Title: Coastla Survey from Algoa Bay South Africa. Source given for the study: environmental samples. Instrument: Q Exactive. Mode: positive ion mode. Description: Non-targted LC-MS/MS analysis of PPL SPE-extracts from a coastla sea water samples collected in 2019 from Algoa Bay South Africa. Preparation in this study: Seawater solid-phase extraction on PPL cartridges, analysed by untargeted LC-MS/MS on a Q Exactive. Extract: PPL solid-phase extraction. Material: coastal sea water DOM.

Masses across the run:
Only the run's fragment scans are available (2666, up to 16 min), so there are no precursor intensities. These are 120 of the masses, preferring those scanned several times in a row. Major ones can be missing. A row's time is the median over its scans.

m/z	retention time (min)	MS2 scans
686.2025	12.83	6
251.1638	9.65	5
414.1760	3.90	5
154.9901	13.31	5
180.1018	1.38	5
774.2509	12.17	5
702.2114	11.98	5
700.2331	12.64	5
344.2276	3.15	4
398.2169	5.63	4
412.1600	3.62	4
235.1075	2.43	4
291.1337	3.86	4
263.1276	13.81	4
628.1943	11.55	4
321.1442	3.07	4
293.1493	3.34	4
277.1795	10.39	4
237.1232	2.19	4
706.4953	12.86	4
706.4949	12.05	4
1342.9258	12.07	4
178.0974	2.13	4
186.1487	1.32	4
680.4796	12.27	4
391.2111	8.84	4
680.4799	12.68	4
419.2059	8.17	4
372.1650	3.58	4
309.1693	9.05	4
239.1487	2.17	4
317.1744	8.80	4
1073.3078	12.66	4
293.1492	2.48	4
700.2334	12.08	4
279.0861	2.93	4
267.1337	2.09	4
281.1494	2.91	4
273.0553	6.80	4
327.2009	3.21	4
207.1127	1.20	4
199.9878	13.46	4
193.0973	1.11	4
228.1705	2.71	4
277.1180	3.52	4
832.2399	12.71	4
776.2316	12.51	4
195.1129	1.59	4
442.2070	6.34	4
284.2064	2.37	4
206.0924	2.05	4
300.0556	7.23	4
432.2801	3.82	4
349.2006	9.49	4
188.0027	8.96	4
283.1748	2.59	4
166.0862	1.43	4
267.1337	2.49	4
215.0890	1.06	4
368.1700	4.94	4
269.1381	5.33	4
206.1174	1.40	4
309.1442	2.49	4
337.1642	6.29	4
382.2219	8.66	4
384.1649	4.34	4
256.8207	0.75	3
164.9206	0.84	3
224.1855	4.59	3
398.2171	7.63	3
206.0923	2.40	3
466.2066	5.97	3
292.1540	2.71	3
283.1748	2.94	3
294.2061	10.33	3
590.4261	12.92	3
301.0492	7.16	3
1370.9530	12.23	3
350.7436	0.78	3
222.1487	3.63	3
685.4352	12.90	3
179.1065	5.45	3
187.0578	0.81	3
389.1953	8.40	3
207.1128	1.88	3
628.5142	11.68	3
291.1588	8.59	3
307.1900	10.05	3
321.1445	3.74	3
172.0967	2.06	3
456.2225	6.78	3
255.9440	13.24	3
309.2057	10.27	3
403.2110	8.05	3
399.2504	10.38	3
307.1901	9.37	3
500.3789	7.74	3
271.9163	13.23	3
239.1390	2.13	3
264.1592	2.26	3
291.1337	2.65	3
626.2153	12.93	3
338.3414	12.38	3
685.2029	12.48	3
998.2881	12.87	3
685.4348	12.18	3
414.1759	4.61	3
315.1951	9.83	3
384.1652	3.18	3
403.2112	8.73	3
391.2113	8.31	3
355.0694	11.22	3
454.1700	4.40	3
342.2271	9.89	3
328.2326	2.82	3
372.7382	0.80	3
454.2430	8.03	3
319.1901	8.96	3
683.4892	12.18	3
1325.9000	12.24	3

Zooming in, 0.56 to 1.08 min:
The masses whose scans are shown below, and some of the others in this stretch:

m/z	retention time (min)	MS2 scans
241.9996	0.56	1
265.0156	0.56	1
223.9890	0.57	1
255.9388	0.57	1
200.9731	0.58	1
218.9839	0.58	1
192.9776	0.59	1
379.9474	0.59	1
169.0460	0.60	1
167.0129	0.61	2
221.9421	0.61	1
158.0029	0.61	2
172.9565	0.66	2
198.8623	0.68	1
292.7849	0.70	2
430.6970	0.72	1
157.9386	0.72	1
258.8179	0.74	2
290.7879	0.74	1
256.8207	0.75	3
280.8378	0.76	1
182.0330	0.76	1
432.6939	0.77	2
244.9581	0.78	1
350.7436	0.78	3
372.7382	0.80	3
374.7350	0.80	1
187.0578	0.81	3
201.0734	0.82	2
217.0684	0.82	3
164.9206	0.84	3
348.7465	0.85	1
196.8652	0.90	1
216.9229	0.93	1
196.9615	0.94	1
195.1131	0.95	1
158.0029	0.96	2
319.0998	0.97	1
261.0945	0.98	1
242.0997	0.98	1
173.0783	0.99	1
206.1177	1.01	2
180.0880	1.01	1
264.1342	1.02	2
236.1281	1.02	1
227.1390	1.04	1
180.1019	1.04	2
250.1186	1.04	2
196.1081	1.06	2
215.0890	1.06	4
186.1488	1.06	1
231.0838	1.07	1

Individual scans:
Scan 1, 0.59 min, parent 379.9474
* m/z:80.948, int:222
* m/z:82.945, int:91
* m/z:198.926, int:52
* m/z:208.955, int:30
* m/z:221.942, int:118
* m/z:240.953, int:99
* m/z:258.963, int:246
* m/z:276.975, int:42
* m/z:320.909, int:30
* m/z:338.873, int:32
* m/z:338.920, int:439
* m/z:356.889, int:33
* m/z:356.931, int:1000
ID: Reads as inorganic or metal-containing ion. Estimated probability 0.80.

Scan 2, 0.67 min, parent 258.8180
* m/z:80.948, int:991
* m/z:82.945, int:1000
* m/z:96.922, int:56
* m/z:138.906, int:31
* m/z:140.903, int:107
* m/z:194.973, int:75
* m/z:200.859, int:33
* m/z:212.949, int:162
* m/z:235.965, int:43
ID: Reads as inorganic or metal-containing ion. Estimated probability 0.80.

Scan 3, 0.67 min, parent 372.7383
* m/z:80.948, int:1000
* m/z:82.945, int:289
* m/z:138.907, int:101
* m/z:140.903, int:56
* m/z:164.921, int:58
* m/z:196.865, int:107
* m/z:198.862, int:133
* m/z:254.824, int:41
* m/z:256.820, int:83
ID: Reads as inorganic or metal-containing ion. Estimated probability 0.80.

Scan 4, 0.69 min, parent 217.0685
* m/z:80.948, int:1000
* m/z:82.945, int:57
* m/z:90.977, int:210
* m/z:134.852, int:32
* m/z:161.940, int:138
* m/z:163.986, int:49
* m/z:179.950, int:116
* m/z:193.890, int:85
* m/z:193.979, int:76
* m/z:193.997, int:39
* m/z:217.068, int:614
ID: Reads as inorganic or metal-containing ion. Estimated probability 0.80.

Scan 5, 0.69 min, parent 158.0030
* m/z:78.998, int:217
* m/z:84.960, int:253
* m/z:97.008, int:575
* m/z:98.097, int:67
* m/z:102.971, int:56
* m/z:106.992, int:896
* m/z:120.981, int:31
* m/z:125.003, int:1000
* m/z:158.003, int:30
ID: Reads as calcium adduct ion (CaC6H4N3+). Estimated probability 0.67.

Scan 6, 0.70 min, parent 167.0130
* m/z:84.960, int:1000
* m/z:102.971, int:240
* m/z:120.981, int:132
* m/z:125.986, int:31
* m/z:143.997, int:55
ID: Reads as inorganic or metal-containing ion. Estimated probability 0.80.

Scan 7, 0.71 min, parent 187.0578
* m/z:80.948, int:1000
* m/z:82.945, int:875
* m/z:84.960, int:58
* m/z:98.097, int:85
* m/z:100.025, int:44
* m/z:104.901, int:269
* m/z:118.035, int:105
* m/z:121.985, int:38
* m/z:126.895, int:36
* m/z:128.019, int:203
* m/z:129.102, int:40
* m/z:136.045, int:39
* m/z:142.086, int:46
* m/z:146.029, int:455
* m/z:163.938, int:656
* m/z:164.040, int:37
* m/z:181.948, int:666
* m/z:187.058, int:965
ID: Tentative composition C6H12NaO5+. The call may need more than this one scan. Much of the strong signal is not assigned to this ion.

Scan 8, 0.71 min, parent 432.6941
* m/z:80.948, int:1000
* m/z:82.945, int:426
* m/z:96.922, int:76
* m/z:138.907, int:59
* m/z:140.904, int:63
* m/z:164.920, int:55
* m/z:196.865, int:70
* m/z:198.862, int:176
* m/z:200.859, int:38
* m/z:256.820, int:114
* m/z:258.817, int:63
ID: Reads as inorganic or metal-containing ion. Estimated probability 0.80.

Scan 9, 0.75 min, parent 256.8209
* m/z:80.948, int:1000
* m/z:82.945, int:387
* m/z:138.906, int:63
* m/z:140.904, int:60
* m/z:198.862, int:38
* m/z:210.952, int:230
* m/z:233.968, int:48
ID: Reads as inorganic or metal-containing ion. Estimated probability 0.80.

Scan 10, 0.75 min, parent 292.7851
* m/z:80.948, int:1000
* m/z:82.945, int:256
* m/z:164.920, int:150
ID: Reads as inorganic or metal-containing ion. Estimated probability 0.80.

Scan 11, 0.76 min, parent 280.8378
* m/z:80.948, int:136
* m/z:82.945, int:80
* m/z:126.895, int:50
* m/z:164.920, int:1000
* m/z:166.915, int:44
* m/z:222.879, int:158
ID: Reads as inorganic or metal-containing ion. Estimated probability 0.80.

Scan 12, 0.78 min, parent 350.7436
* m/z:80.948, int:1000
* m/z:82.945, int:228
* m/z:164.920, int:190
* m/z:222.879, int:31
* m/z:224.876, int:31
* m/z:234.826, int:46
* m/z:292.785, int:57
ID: Reads as inorganic or metal-containing ion. Estimated probability 0.80.

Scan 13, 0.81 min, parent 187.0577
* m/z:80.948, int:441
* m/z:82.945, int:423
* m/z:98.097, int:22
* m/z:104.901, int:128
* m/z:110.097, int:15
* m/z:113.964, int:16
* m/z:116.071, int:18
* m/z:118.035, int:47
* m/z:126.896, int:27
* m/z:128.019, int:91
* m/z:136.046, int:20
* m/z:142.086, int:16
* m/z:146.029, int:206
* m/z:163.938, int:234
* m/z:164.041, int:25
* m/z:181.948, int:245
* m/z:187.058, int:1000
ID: Tentative composition C6H12NaO5+. This ion alone may not settle the call.

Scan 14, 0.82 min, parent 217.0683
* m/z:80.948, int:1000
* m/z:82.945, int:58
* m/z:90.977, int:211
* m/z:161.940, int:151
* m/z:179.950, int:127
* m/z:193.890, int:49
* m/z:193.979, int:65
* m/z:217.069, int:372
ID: Reads as inorganic or metal-containing ion. Estimated probability 0.80.

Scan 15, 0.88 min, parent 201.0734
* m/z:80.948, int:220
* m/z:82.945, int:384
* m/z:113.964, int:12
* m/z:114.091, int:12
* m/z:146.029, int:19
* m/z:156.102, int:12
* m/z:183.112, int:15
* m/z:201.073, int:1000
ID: Tentative composition C7H14NaO5+. This scan alone may not settle the call.

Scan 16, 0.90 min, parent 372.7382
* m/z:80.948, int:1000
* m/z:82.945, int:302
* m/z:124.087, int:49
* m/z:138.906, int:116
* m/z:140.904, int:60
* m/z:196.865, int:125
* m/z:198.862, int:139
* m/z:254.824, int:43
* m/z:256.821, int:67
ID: Reads as inorganic or metal-containing ion. Estimated probability 0.80.

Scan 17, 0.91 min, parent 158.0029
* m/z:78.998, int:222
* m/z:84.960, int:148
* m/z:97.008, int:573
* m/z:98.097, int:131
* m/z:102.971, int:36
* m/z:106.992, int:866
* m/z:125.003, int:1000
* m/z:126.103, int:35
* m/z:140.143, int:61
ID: No confident formula. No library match.

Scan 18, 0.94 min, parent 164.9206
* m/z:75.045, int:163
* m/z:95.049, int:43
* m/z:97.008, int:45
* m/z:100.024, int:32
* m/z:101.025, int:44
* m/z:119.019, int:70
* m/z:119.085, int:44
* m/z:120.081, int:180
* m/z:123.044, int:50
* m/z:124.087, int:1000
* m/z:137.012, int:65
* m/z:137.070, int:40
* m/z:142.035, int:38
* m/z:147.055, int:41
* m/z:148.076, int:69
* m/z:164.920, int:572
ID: No confident formula. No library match.

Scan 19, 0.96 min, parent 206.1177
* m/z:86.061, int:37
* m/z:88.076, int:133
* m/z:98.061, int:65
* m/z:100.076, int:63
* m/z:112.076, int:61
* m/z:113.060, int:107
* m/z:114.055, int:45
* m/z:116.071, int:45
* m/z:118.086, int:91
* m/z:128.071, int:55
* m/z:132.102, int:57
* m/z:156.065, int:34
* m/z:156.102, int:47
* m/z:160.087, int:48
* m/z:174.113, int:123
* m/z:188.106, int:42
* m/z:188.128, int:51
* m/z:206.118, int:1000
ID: Tentative composition C12H16NO2+. Estimated probability 0.81.
Peak assignments:
86.061 = C4H8NO+
88.076 = C4H10NO+
98.061 = C5H8NO+
100.076 = C5H10NO+
112.076 = C6H10NO+
113.060 = C6H9O2+
114.055 = C5H8NO2+
116.071 = C5H10NO2+
118.086 = C5H12NO2+
128.071 = C6H10NO2+
156.102 = C8H14NO2+
206.118 = C12H16NO2+ (precursor)

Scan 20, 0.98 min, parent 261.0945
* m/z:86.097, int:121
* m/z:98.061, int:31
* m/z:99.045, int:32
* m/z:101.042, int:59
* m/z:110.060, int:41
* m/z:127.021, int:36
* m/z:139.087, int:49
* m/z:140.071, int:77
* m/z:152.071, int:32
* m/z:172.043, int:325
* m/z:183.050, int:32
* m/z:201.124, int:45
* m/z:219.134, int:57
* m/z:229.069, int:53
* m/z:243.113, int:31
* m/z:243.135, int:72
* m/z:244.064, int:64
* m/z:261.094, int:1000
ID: Precursor loses CH4O to 229.069. By mass alone: 152.071 C8H10NO2+, 140.071 C7H10NO2+, 139.087 C7H11N2O+, 110.060 C6H8NO+, 98.061 C5H8NO+, 86.097 C5H12N+. Possible markers: 86.097 (leucine or isoleucine immonium). No confident formula. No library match.

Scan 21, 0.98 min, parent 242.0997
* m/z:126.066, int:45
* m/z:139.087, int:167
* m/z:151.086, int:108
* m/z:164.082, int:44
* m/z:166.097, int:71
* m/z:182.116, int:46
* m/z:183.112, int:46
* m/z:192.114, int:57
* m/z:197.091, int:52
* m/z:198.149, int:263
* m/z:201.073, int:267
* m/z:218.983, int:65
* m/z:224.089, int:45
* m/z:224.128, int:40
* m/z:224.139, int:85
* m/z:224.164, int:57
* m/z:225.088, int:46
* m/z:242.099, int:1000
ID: Tentative composition C9H17NNaO5+. This ion alone may not settle the call.

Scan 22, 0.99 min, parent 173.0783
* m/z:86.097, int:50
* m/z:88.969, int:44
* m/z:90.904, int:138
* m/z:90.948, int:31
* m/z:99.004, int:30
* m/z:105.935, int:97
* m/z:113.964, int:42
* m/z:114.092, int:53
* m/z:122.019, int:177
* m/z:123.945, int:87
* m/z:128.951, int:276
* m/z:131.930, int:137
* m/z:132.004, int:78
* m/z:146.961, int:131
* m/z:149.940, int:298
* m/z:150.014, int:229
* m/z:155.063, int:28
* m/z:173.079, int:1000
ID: No confident formula. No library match.

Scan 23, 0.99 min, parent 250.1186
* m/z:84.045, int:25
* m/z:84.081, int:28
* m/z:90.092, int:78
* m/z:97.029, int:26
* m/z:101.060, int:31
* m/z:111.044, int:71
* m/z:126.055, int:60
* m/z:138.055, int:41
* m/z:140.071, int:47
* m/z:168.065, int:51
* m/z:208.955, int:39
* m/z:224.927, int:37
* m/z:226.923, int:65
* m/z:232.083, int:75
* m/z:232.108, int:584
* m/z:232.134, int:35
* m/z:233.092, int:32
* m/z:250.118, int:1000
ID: Tentative composition C12H16N3O3+. Estimated probability 0.77.
Peak assignments:
84.045 = C4H6NO+
84.081 = C5H10N+
90.092 = C4H12NO+
97.029 = C5H5O2+
101.060 = C5H9O2+
111.044 = C6H7O2+
126.055 = C6H8NO2+
138.055 = C7H8NO2+
140.071 = C7H10NO2+
168.065 = C8H10NO3+
232.108 = C12H14N3O2+
233.092 = C12H13N2O3+
250.118 = C12H16N3O3+ (precursor)

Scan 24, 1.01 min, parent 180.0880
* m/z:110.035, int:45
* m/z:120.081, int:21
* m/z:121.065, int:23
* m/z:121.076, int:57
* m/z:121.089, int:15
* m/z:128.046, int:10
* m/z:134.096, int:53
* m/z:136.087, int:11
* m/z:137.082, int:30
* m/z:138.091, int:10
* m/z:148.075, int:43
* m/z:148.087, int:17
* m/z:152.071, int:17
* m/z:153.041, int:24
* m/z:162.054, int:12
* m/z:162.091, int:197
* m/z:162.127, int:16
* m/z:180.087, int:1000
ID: Tentative composition C7H10N5O+. This scan alone may not settle the call.

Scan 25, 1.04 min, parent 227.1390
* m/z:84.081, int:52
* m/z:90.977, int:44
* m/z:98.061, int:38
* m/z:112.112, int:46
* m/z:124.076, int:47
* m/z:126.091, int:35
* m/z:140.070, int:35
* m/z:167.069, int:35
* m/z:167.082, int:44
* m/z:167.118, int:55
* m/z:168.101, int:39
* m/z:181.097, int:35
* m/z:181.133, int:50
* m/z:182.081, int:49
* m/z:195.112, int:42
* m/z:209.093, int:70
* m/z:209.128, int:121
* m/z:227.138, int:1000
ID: Ion C11H19N2O3+, likely [M+H]+ of C11H18N2O3; structure open. Estimated probability 0.84.
Peak assignments:
84.081 = C5H10N+
98.061 = C5H8NO+
112.112 = C7H14N+
124.076 = C7H10NO+
126.091 = C7H12NO+
140.070 = C7H10NO2+
167.082 = C8H11N2O2+
167.118 = C9H15N2O+
181.097 = C9H13N2O2+
181.133 = C10H17N2O+
182.081 = C9H12NO3+
195.112 = C10H15N2O2+
209.128 = C11H17N2O2+
227.138 = C11H19N2O3+ (precursor)

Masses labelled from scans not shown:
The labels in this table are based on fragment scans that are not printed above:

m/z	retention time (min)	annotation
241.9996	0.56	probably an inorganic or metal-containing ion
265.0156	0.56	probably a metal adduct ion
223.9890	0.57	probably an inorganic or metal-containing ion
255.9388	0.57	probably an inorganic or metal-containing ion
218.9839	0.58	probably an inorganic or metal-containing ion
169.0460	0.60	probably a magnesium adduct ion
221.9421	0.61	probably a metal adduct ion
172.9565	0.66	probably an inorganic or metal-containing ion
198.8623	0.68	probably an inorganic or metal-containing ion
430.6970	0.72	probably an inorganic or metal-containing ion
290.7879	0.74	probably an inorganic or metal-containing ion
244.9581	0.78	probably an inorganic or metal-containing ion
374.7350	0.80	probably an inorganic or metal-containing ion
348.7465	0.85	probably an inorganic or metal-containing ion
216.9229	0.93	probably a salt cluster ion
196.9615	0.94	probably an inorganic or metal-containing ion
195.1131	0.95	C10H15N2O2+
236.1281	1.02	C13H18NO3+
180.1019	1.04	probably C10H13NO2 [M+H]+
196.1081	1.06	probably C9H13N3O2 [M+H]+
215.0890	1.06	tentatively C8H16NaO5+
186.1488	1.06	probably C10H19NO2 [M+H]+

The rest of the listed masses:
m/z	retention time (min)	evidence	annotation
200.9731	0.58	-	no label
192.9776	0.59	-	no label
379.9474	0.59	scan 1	probably an inorganic or metal-containing ion
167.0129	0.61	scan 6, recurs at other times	probably an inorganic or metal-containing ion (perhaps background, or a peak's tail)
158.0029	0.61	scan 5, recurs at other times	probably a calcium adduct ion (perhaps background, or a peak's tail)
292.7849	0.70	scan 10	probably an inorganic or metal-containing ion
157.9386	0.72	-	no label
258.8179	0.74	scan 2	probably an inorganic or metal-containing ion
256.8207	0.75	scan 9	probably an inorganic or metal-containing ion
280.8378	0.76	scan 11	probably an inorganic or metal-containing ion
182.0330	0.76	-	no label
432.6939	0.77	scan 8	probably an inorganic or metal-containing ion
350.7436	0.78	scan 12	probably an inorganic or metal-containing ion
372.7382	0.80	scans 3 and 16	probably an inorganic or metal-containing ion
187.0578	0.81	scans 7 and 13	tentatively C6H12NaO5+ (the spectrum may be mixed)
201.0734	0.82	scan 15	tentatively C7H14NaO5+
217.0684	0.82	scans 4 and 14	probably an inorganic or metal-containing ion
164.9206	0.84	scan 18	no label
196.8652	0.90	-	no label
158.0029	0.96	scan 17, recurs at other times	no label (perhaps background, or a peak's tail)
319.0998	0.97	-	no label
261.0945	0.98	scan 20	no label
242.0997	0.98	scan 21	tentatively C9H17NNaO5+
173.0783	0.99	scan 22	no label
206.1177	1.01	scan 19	tentatively C12H16NO2+
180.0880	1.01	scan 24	tentatively C7H10N5O+
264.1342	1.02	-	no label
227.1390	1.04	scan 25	probably C11H18N2O3 [M+H]+
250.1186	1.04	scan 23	tentatively C12H16N3O3+
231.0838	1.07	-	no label